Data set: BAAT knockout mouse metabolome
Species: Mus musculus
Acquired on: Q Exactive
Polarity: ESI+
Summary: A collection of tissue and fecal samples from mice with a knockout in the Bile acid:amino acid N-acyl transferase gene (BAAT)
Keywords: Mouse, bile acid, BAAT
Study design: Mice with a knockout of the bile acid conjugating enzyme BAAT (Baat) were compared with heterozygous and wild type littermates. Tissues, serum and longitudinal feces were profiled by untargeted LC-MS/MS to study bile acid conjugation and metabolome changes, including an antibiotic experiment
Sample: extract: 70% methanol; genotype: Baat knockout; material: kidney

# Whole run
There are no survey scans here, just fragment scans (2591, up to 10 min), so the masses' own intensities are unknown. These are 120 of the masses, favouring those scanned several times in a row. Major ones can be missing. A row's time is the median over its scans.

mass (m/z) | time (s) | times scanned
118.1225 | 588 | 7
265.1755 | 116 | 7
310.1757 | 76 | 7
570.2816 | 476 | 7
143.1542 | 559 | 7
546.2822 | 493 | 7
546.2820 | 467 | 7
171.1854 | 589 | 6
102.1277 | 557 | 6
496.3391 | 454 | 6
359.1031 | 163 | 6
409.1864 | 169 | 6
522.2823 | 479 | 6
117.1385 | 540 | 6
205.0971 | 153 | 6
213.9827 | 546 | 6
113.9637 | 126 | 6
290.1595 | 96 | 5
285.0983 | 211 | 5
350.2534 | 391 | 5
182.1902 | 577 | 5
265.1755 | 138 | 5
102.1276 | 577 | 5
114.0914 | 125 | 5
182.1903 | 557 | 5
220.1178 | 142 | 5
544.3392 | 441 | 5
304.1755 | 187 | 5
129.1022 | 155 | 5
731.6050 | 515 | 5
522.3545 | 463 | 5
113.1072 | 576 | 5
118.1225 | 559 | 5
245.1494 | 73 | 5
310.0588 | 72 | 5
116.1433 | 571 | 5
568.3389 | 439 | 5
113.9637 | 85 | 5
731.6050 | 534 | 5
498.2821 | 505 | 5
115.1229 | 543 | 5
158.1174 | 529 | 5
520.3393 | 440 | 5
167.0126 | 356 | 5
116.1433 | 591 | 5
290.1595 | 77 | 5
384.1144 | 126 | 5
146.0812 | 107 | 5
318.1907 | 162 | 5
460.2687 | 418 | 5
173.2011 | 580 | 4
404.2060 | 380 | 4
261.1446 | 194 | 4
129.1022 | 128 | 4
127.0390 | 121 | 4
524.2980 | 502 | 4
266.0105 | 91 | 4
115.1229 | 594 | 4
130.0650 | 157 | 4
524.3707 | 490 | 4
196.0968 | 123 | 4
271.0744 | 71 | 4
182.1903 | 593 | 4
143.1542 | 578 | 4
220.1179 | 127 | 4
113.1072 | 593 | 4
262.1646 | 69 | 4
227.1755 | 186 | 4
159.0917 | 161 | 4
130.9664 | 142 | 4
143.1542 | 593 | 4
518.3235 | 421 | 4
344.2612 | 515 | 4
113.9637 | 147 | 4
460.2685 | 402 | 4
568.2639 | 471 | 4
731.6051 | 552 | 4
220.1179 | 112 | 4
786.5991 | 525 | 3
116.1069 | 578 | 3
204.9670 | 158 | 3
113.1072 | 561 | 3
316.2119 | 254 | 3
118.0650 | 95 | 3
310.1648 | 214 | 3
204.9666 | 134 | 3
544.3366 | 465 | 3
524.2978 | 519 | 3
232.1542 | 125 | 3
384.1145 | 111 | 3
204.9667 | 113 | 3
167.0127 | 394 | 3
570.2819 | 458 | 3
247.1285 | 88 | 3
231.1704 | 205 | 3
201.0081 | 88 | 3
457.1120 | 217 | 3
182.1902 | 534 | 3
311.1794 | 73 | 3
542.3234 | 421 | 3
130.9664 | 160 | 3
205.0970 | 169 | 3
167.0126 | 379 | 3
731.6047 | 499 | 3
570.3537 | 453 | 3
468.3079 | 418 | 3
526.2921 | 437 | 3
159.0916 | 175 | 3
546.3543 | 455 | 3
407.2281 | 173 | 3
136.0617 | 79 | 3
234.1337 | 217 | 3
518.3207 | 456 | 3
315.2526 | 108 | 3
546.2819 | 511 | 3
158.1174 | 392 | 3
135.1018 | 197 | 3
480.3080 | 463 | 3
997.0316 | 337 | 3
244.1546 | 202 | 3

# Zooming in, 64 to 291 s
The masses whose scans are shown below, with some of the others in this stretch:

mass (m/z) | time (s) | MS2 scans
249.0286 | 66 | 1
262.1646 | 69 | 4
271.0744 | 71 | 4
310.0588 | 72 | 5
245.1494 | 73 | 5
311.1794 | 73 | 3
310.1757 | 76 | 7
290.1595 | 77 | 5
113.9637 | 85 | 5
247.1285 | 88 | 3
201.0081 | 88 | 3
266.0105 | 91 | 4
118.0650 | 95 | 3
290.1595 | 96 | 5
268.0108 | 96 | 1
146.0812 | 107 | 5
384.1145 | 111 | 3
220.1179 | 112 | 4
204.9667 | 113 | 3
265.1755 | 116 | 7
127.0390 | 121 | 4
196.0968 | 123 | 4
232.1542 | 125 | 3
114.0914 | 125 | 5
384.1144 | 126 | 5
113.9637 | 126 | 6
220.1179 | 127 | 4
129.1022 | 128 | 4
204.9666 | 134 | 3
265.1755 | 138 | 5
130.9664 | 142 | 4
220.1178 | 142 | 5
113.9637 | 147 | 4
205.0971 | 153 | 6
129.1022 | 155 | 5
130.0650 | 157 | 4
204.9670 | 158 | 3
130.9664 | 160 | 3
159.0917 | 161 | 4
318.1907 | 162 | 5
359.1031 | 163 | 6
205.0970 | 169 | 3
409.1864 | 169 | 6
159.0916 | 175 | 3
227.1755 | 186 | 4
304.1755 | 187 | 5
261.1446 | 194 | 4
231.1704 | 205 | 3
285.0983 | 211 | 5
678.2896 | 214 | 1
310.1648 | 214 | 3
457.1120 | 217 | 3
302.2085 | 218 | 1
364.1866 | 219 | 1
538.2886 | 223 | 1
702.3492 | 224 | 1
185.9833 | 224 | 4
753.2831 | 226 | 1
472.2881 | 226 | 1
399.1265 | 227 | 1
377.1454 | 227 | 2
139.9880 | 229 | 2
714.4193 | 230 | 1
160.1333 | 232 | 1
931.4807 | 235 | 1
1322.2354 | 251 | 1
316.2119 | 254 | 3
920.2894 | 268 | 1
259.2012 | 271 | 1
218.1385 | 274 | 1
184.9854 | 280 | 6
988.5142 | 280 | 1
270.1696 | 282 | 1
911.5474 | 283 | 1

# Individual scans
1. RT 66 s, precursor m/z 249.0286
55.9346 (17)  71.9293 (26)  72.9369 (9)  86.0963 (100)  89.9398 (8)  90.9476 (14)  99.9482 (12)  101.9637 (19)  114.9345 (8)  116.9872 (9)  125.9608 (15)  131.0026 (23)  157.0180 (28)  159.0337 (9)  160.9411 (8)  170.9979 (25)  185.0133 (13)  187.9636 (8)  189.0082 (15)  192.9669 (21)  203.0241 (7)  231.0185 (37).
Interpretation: Likely iron adduct ion: FeC7H15NO5+.

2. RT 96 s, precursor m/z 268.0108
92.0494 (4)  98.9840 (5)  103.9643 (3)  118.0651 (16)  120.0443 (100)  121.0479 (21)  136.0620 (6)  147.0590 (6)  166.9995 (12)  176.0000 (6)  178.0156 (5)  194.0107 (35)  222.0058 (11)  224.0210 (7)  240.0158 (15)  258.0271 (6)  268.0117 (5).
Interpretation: Precursor loses CO to 240.0158, CH2O2 to 222.0058, C2H2O3 to 194.0107. Formula: undetermined. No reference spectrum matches.

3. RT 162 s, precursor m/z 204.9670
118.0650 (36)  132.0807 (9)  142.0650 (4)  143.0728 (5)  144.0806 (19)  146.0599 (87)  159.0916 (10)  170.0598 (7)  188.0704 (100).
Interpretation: Reads as inorganic or metal-containing ion. A better scan would help confirm this.

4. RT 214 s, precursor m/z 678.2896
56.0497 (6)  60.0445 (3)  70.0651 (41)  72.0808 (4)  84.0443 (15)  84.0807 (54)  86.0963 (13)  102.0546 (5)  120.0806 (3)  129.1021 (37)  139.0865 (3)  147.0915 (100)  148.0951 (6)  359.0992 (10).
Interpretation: By mass alone: 147.0915 C9H11N2+, 129.1021 C6H13N2O+, 102.0546 C4H8NO2+, 86.0963 C5H12N+, 84.0807 C5H10N+, 84.0443 C4H6NO+, 70.0651 C4H8N+, 56.0497 C3H6N+. Formula: undetermined. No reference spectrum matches.

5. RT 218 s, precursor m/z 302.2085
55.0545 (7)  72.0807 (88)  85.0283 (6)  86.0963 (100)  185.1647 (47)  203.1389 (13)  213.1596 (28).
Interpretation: Tentatively Ile-Val-Ala, CCC(C)C(N)C(=O)NC(C(=O)NC(C)C(=O)O)C(C)C or a related isomer (C14H27N3O4, [M+H]+).
Fragment ions: m/z 213.1596 C11H21N2O2+ loss of C3H7NO2; m/z 203.1389 C9H19N2O3+ loss of C5H9NO; m/z 185.1647 C10H21N2O+; m/z 86.0963 C5H12N+; m/z 85.0283 C4H5O2+; m/z 72.0807 C4H10N+; m/z 55.0545 C4H7+
Structure candidates for C14H27N3O4 [M+H]+, most likely first: Ile-Val-Ala, CCC(C)C(N)C(=O)NC(C(=O)NC(C)C(=O)O)C(C)C, p=0.24; Val-Ile-Ala, CCC(C)C(NC(=O)C(N)C(C)C)C(=O)NC(C)C(=O)O, p=0.04; Leu-Val-Ala, CC(C)CC(N)C(=O)NC(C(=O)NC(C)C(=O)O)C(C)C, p=0.03; something else, p=0.69

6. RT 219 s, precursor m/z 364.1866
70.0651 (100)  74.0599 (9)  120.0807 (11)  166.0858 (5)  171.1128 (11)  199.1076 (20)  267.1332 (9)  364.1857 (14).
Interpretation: [M+H]+ of C18H25N3O5; probably Pro-Thr-Phe, CC(O)C(NC(=O)C1CCCN1)C(=O)NC(Cc1ccccc1)C(=O)O or a near isomer.
Fragment ions: m/z 364.1857 C18H26N3O5+ precursor; m/z 267.1332 C13H19N2O4+ loss of C5H7NO; m/z 199.1076 C9H15N2O3+; m/z 171.1128 C8H15N2O2+; m/z 166.0858 C9H12NO2+; m/z 120.0807 C8H10N+; m/z 74.0599 C3H8NO+; m/z 70.0651 C4H8N+

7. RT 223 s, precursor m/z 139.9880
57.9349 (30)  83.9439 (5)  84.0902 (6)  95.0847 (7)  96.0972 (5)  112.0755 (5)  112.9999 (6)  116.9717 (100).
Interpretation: Reads as inorganic or metal-containing ion. A better scan would help confirm this.

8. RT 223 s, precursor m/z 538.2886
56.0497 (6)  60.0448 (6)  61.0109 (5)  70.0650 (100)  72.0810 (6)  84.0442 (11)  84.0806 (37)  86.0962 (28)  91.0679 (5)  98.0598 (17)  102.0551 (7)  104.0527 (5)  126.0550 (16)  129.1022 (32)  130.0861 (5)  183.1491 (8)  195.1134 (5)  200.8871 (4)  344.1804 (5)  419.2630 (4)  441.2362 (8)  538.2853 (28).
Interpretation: C25H40N5O8+; most likely C25H39N5O8 as [M+H]+. No structure assigned.
Fragment ions: m/z 538.2853 C25H40N5O8+ precursor; m/z 344.1804 C15H26N3O6+; m/z 195.1134 C10H15N2O2+; m/z 183.1491 C10H19N2O+; m/z 130.0861 C6H12NO2+; m/z 129.1022 C6H13N2O+; m/z 126.0550 C6H8NO2+; m/z 102.0551 C4H8NO2+; m/z 98.0598 C5H8NO+; m/z 86.0962 C5H12N+; m/z 84.0806 C5H10N+; m/z 84.0442 C4H6NO+; m/z 72.0810 C4H10N+; m/z 70.0650 C4H8N+; m/z 60.0448 C2H6NO+; m/z 56.0497 C3H6N+
Structure candidates for C25H39N5O8 [M+H]+, most likely first: CC(C)CC(NC(=O)C1CCCN1C(=O)C1CCCN1C(=O)C1CCCN1)C(=O)NC(CC(=O)O)C(=O)O (in silico), p=0.09; CCC(C)C(NC(=O)C1CCCN1C(=O)C1CCCN1C(=O)C1CCCN1)C(=O)NC(CC(=O)O)C(=O)O (in silico), p=0.03; something else, p=0.88

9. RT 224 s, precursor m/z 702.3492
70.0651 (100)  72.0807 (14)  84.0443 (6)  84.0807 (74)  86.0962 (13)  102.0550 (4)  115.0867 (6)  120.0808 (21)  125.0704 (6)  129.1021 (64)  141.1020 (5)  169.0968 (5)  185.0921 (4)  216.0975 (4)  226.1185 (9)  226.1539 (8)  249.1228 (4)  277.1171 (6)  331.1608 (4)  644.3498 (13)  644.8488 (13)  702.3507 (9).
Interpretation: C30H52N7O10S+; most likely C30H51N7O10S as [M+H]+. No structure assigned. A better scan would help confirm this.
Fragment ions: m/z 702.3507 C30H52N7O10S+ precursor; m/z 277.1171 C14H17N2O4+; m/z 226.1539 C11H20N3O2+; m/z 226.1185 C10H16N3O3+; m/z 185.0921 C8H13N2O3+; m/z 169.0968 C8H13N2O2+; m/z 141.1020 C7H13N2O+; m/z 129.1021 C6H13N2O+; m/z 125.0704 C6H9N2O+; m/z 120.0808 C8H10N+; m/z 115.0867 C5H11N2O+; m/z 86.0962 C5H12N+; m/z 84.0807 C5H10N+; m/z 84.0443 C4H6NO+; m/z 72.0807 C4H10N+; m/z 70.0651 C4H8N+

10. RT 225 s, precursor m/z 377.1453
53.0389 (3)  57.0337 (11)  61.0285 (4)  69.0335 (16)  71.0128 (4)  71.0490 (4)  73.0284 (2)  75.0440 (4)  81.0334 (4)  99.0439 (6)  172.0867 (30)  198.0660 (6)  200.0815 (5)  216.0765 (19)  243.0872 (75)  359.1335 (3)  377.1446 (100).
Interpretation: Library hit: Riboflavin; C17H20N4O6; [M+H]+; Cc1cc2nc3c(=O)[nH]c(=O)nc-3n(CC(O)C(O)C(O)CO)c2cc1C.
Fragment ions: m/z 377.1446 C17H21N4O6+ precursor; m/z 359.1335 C17H19N4O5+ loss of H2O; m/z 243.0872 C12H11N4O2+ from *n1c2nc(=O)[nH]c(=O)c-2nc2cc(C)c(C)cc21; m/z 216.0765 C11H10N3O2+; m/z 200.0815 C11H10N3O+; m/z 198.0660 C11H8N3O+; m/z 172.0867 C10H10N3+; m/z 99.0439 C5H7O2+; m/z 81.0334 C5H5O+; m/z 75.0440 C3H7O2+; m/z 73.0284 C3H5O2+; m/z 71.0490 C4H7O+; m/z 71.0128 C3H3O2+; m/z 69.0335 C4H5O+; m/z 61.0285 C2H5O2+; m/z 57.0337 C3H5O+; m/z 53.0389 C4H5+

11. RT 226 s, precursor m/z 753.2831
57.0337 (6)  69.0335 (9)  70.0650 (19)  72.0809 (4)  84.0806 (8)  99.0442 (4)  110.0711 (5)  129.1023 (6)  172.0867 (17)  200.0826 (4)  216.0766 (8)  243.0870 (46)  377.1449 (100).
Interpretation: Comes out with scan 10, and the two masses fit one molecule, C17H20N4O6, as [M+H]+ there and [2M+H]+ here. [2M+H]+ of C17H20N4O6; best candidate, uncertain: Riboflavin, Cc1cc2nc3c(=O)[nH]c(=O)nc-3n(CC(O)C(O)C(O)CO)c2cc1C. Another ion of the same compound would help confirm this.
Fragment ions: m/z 216.0766 C11H10N3O2+; m/z 172.0867 C10H10N3+; m/z 129.1023 C6H13N2O+; m/z 110.0711 C5H8N3+; m/z 99.0442 C5H7O2+; m/z 84.0806 C5H10N+; m/z 70.0650 C4H8N+; m/z 69.0335 C4H5O+; m/z 57.0337 C3H5O+

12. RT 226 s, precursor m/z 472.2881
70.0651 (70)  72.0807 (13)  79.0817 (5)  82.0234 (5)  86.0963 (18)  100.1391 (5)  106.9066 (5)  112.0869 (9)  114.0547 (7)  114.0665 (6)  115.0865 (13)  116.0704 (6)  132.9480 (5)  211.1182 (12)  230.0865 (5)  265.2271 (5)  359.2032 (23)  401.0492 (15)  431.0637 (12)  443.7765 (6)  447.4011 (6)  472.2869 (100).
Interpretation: By mass alone: 116.0704 C5H10NO2+, 115.0865 C5H11N2O+, 114.0547 C5H8NO2+, 112.0869 C5H10N3+, 86.0963 C5H12N+, 72.0807 C4H10N+, 70.0651 C4H8N+. Formula: undetermined. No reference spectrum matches.

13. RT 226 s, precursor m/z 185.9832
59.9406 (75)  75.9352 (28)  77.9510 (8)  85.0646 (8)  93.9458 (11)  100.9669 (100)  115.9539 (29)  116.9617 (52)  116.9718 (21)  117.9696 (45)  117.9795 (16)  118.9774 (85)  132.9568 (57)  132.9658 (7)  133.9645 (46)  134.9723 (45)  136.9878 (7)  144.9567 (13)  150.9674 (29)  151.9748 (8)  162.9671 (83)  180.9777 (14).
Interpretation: Reads as inorganic or metal-containing ion.

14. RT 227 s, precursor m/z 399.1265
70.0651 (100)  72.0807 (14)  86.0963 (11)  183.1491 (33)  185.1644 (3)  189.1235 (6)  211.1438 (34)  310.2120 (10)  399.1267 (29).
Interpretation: Appears at about the same time as scan 10, and together they fit one molecule, C17H20N4O6, as [M+H]+ there and [M+Na]+ here. [M+Na]+ of C17H20N4O6, probably Riboflavin, Cc1cc2nc3c(=O)[nH]c(=O)nc-3n(CC(O)C(O)C(O)CO)c2cc1C. Another ion of the same compound would help confirm this.
Fragment ions: m/z 399.1267 C17H20N4NaO6+ precursor; m/z 86.0963 C5H12N+; m/z 72.0807 C4H10N+; m/z 70.0651 C4H8N+

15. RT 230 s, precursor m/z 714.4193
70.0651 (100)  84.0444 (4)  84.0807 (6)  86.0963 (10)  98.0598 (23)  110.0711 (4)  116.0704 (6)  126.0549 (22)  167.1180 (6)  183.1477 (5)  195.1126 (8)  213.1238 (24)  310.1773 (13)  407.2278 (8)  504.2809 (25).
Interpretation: By mass alone: 167.1180 C9H15N2O+, 126.0549 C6H8NO2+, 116.0704 C5H10NO2+, 98.0598 C5H8NO+, 86.0963 C5H12N+, 84.0807 C5H10N+, 70.0651 C4H8N+. Formula: undetermined. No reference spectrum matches.

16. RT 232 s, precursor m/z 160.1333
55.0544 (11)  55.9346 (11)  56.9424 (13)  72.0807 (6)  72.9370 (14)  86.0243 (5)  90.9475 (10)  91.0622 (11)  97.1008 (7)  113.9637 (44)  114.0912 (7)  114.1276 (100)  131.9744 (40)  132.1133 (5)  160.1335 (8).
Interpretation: Ion formula C8H18NO2+; adduct and structure open.

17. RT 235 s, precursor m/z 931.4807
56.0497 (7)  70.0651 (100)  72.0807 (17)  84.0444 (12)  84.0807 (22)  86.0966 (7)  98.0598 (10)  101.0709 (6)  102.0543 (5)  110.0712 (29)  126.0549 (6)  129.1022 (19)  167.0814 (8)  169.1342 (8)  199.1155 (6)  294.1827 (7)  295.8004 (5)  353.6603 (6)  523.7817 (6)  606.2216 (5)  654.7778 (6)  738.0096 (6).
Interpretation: By mass alone: 167.0814 C8H11N2O2+, 129.1022 C6H13N2O+, 126.0549 C6H8NO2+, 110.0712 C5H8N3+, 102.0543 C4H8NO2+, 101.0709 C4H9N2O+, 98.0598 C5H8NO+, 86.0966 C5H12N+, 84.0807 C5H10N+, 84.0444 C4H6NO+, 72.0807 C4H10N+, 70.0651 C4H8N+, 56.0497 C3H6N+. Formula: undetermined. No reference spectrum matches.

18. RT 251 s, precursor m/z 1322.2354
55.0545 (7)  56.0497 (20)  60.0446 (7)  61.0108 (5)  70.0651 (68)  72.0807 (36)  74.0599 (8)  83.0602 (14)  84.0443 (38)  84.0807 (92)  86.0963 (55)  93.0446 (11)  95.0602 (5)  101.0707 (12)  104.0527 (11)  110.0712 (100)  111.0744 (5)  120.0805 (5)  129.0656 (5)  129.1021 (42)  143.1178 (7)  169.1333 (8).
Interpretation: By mass alone: 169.1333 C9H17N2O+, 143.1178 C7H15N2O+, 129.1021 C6H13N2O+, 120.0805 C8H10N+, 110.0712 C5H8N3+, 101.0707 C4H9N2O+, 95.0602 C5H7N2+, 93.0446 C5H5N2+, 86.0963 C5H12N+, 84.0807 C5H10N+, 84.0443 C4H6NO+, 83.0602 C4H7N2+, 74.0599 C3H8NO+, 72.0807 C4H10N+, 70.0651 C4H8N+, 60.0446 C2H6NO+, 56.0497 C3H6N+, 55.0545 C4H7+. Formula: undetermined. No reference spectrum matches.

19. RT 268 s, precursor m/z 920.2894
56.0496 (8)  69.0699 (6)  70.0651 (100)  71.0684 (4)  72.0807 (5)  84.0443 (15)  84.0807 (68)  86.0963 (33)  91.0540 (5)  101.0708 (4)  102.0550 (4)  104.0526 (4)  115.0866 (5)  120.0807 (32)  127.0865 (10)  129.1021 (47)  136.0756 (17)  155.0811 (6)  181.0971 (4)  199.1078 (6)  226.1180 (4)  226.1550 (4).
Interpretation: By mass alone: 155.0811 C7H11N2O2+, 136.0756 C8H10NO+, 129.1021 C6H13N2O+, 127.0865 C6H11N2O+, 120.0807 C8H10N+, 115.0866 C5H11N2O+, 86.0963 C5H12N+, 84.0807 C5H10N+, 84.0443 C4H6NO+, 70.0651 C4H8N+, 69.0699 C5H9+, 56.0496 C3H6N+. Formula: undetermined. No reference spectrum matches.

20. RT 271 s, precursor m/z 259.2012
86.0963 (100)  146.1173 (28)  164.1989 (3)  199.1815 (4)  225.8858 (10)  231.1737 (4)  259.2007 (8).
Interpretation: Tentatively Leu-leu-ome, COC(=O)C(CC(C)C)NC(=O)C(N)CC(C)C or a related isomer (C13H26N2O3, [M+H]+). Likely class: Carboxylic acids and derivatives.
Fragment ions: m/z 259.2007 C13H27N2O3+ precursor; m/z 146.1173 C7H16NO2+; m/z 86.0963 C5H12N+

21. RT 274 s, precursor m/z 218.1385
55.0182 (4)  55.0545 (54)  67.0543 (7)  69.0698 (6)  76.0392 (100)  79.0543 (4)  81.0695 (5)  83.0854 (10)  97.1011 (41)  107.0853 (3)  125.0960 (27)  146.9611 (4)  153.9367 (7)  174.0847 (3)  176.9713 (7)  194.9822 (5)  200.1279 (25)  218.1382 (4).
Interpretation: Ion formula C10H20NO4+; adduct and structure open.
Fragment ions: m/z 218.1382 C10H20NO4+ precursor; m/z 200.1279 C10H18NO3+ loss of H2O; m/z 125.0960 C8H13O+ loss of C2H7NO3; m/z 97.1011 C7H13+; m/z 83.0854 C6H11+; m/z 81.0695 C6H9+; m/z 79.0543 C6H7+; m/z 76.0392 C2H6NO2+; m/z 69.0698 C5H9+; m/z 67.0543 C5H7+; m/z 55.0545 C4H7+; m/z 55.0182 C3H3O+

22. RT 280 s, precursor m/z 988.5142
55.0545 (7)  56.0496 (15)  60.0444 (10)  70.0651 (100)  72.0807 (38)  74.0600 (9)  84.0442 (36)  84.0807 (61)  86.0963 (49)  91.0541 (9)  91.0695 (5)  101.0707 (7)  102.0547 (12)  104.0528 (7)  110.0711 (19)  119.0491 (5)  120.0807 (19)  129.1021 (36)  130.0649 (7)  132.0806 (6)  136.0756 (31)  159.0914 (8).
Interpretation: Ion formula probably C50H70N9O12+. Another ion of the same compound would help confirm this.
Fragment ions: m/z 159.0914 C10H11N2+; m/z 136.0756 C8H10NO+; m/z 132.0806 C9H10N+; m/z 130.0649 C9H8N+; m/z 129.1021 C6H13N2O+; m/z 120.0807 C8H10N+; m/z 119.0491 C8H7O+; m/z 110.0711 C5H8N3+; m/z 102.0547 C4H8NO2+; m/z 101.0707 C4H9N2O+; m/z 91.0541 C7H7+; m/z 86.0963 C5H12N+; m/z 84.0807 C5H10N+; m/z 84.0442 C4H6NO+; m/z 74.0600 C3H8NO+; m/z 72.0807 C4H10N+; m/z 70.0651 C4H8N+; m/z 60.0444 C2H6NO+; m/z 56.0496 C3H6N+; m/z 55.0545 C4H7+

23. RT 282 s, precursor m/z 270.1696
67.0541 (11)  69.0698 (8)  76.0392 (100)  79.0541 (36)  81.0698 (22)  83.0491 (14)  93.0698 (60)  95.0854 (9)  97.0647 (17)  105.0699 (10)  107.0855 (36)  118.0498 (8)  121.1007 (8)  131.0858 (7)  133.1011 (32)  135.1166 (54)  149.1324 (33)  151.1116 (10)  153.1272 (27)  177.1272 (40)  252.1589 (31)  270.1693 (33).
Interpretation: C14H24NO4+; most likely C14H23NO4 as [M+H]+. No structure assigned.
Fragment ions: m/z 270.1693 C14H24NO4+ precursor; m/z 252.1589 C14H22NO3+ loss of H2O; m/z 177.1272 C12H17O+ loss of C2H7NO3; m/z 153.1272 C10H17O+; m/z 151.1116 C10H15O+; m/z 149.1324 C11H17+; m/z 135.1166 C10H15+; m/z 133.1011 C10H13+; m/z 131.0858 C10H11+; m/z 121.1007 C9H13+; m/z 118.0498 C4H8NO3+; m/z 107.0855 C8H11+; m/z 105.0699 C8H9+; m/z 97.0647 C6H9O+; m/z 95.0854 C7H11+; m/z 93.0698 C7H9+; m/z 83.0491 C5H7O+; m/z 81.0698 C6H9+; m/z 79.0541 C6H7+; m/z 76.0392 C2H6NO2+; m/z 69.0698 C5H9+; m/z 67.0541 C5H7+
Structure candidates for C14H23NO4 [M+H]+, most likely first: CCCCCC1C(=O)CCC1CC(=O)NCC(=O)O (in silico), p=0.12; something else, p=0.88

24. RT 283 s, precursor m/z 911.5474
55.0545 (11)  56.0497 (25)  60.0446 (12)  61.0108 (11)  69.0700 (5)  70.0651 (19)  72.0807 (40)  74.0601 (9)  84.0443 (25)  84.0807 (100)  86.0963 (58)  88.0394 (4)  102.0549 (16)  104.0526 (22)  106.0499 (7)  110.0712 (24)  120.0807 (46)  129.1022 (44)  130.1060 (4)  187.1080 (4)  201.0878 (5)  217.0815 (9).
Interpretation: By mass alone: 129.1022 C6H13N2O+, 120.0807 C8H10N+, 110.0712 C5H8N3+, 106.0499 C3H8NO3+, 102.0549 C4H8NO2+, 86.0963 C5H12N+, 84.0807 C5H10N+, 84.0443 C4H6NO+, 74.0601 C3H8NO+, 72.0807 C4H10N+, 70.0651 C4H8N+, 69.0700 C5H9+, 60.0446 C2H6NO+, 56.0497 C3H6N+, 55.0545 C4H7+. Formula: undetermined. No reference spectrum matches.

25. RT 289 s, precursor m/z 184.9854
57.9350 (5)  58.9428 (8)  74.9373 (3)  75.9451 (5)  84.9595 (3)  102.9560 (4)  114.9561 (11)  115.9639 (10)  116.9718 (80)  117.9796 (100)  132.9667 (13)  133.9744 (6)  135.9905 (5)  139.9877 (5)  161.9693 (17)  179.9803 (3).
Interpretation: Reads as inorganic or metal-containing ion.

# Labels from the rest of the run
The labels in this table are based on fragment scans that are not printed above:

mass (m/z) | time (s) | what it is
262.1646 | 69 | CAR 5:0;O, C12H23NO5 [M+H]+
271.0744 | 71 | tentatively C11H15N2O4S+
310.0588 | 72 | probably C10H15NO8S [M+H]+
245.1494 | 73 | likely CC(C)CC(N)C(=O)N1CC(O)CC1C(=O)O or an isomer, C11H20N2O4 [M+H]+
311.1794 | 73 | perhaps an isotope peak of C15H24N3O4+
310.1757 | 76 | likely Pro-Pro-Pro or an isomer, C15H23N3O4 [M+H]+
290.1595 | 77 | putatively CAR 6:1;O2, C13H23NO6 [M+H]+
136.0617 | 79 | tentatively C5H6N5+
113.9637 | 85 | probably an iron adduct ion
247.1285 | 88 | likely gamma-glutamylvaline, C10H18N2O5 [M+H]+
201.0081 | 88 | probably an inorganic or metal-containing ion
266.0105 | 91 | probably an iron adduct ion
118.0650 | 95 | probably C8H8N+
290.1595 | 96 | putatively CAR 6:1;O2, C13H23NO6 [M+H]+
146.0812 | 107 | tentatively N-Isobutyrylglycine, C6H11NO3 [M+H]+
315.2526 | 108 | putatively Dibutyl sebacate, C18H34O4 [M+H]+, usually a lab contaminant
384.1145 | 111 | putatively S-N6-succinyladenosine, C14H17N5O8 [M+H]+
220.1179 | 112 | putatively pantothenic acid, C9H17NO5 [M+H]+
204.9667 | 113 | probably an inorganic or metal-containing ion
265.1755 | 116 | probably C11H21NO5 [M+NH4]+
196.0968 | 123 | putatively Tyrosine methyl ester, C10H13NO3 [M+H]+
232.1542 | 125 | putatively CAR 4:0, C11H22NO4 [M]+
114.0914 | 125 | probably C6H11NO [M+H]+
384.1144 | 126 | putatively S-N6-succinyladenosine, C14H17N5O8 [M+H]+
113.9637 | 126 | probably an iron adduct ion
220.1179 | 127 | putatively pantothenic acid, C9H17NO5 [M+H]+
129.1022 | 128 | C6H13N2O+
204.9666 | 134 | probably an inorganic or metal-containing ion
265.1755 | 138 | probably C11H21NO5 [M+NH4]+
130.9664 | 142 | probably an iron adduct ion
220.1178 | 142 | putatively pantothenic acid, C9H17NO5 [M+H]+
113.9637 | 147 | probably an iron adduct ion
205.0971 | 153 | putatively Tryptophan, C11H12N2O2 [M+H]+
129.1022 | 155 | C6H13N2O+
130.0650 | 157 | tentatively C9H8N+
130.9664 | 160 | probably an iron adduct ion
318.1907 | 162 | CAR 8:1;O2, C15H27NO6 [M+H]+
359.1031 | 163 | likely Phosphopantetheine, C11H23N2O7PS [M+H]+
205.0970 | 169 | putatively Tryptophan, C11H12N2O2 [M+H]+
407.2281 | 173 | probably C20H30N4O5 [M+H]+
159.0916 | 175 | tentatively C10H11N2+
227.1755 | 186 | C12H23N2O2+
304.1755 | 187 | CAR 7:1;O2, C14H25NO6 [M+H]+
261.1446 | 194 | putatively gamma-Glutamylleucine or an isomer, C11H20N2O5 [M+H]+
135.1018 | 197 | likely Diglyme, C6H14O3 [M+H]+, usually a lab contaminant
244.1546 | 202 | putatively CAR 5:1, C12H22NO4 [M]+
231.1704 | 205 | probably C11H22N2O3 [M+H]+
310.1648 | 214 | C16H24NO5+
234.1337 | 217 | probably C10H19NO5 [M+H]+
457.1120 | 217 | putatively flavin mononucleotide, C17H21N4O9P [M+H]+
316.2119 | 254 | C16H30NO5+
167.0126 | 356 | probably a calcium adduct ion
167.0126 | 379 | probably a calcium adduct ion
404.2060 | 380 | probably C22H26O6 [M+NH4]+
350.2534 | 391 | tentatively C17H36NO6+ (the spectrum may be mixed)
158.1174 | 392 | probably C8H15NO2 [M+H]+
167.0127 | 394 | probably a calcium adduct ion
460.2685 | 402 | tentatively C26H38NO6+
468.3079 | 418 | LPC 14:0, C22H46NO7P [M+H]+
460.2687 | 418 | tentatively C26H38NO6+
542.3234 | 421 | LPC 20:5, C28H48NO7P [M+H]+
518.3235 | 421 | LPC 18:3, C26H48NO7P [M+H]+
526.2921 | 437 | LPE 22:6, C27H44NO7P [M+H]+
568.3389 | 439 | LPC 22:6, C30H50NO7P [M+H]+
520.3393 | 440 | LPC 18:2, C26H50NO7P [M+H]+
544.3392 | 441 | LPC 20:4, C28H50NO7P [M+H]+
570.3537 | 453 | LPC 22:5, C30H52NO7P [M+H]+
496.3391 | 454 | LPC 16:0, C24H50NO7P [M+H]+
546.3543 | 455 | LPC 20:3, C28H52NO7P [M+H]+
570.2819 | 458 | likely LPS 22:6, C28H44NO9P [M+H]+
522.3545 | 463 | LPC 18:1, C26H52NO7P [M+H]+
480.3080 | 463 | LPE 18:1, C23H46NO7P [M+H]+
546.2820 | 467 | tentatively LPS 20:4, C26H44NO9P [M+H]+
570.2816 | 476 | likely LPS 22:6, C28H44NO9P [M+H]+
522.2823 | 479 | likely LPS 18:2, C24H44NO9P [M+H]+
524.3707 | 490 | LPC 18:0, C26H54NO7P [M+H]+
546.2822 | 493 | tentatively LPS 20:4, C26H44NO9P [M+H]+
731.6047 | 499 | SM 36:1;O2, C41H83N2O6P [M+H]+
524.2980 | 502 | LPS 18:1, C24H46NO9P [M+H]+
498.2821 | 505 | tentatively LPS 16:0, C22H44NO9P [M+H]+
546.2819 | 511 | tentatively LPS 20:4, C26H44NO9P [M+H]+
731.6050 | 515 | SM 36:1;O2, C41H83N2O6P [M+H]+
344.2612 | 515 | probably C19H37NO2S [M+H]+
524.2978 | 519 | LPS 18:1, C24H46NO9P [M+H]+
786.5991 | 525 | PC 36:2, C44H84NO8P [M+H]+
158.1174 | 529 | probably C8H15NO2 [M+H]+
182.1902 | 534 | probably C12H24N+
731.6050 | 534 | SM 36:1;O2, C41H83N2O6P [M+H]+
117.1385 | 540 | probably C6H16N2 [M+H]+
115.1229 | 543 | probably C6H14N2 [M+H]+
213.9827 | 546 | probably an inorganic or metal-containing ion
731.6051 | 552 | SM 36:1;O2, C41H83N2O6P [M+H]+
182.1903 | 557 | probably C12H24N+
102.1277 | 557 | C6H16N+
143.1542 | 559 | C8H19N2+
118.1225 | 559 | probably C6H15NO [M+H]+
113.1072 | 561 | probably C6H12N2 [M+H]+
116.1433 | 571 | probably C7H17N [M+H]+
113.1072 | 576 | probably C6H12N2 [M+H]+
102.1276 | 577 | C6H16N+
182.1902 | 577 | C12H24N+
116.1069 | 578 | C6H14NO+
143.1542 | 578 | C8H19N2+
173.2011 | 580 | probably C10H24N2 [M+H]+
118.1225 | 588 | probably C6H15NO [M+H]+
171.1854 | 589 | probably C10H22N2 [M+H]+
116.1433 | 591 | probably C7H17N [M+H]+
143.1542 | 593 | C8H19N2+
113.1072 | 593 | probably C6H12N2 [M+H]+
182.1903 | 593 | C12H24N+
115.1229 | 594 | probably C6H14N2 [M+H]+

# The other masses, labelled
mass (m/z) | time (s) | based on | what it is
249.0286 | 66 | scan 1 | probably an iron adduct ion
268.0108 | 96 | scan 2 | unknown
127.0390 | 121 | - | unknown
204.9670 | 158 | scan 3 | probably an inorganic or metal-containing ion
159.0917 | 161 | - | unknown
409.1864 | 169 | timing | probably [2M+H]+ of the molecule that gives 205.0970 (putatively Tryptophan)
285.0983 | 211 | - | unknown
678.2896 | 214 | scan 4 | unknown
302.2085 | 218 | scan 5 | tentatively Ile-Val-Ala or an isomer, C14H27N3O4 [M+H]+
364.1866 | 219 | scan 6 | likely Pro-Thr-Phe or an isomer, C18H25N3O5 [M+H]+
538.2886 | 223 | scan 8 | probably C25H39N5O8 [M+H]+
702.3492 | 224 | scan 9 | probably C30H51N7O10S [M+H]+
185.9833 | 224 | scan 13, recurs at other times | probably an inorganic or metal-containing ion (perhaps background, or a peak's tail)
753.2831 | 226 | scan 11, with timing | probably [2M+H]+ of the molecule that gives 377.1454 (putatively Riboflavin)
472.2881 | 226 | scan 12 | unknown
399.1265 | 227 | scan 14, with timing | probably [M+Na]+ of the molecule that gives 377.1454 (putatively Riboflavin)
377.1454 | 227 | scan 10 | putatively Riboflavin, C17H20N4O6 [M+H]+
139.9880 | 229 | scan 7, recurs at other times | probably an inorganic or metal-containing ion (perhaps background, or a peak's tail)
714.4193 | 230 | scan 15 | unknown
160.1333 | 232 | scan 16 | probably C8H18NO2+
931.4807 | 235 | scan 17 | unknown
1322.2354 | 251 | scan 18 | unknown
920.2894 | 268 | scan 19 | unknown
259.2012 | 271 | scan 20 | tentatively Leu-leu-ome or an isomer, C13H26N2O3 [M+H]+
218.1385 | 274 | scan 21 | C10H20NO4+
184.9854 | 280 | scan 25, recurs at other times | probably an inorganic or metal-containing ion (perhaps background, or a peak's tail)
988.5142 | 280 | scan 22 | tentatively C50H70N9O12+
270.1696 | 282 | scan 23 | probably C14H23NO4 [M+H]+
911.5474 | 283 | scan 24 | unknown
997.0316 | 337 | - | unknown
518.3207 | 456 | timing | probably [M+Na]+ of the molecule that gives 496.3391 (LPC 16:0)
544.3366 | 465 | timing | probably [M+Na]+ of the molecule that gives 522.3545 (LPC 18:1)
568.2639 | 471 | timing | probably [M+Na]+ of the molecule that gives 546.2820 (tentatively LPS 20:4)

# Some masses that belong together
- At 169 s, 2 masses probably come from one molecule, putatively Tryptophan (C11H12N2O2): 205.0970 [M+H]+ and 409.1864 [2M+H]+.
- At 227 s, 3 masses probably come from one molecule, putatively Riboflavin (C17H20N4O6): 377.1454 [M+H]+, 399.1265 [M+Na]+ and 753.2831 [2M+H]+.
- At 454 s, 2 masses probably come from one molecule, LPC 16:0 (C24H50NO7P): 496.3391 [M+H]+ and 518.3207 [M+Na]+.
- At 463 s, 2 masses probably come from one molecule, LPC 18:1 (C26H52NO7P): 522.3545 [M+H]+ and 544.3366 [M+Na]+.
- At 467 s, 2 masses probably come from one molecule, tentatively LPS 20:4 (C26H44NO9P): 546.2820 [M+H]+ and 568.2639 [M+Na]+.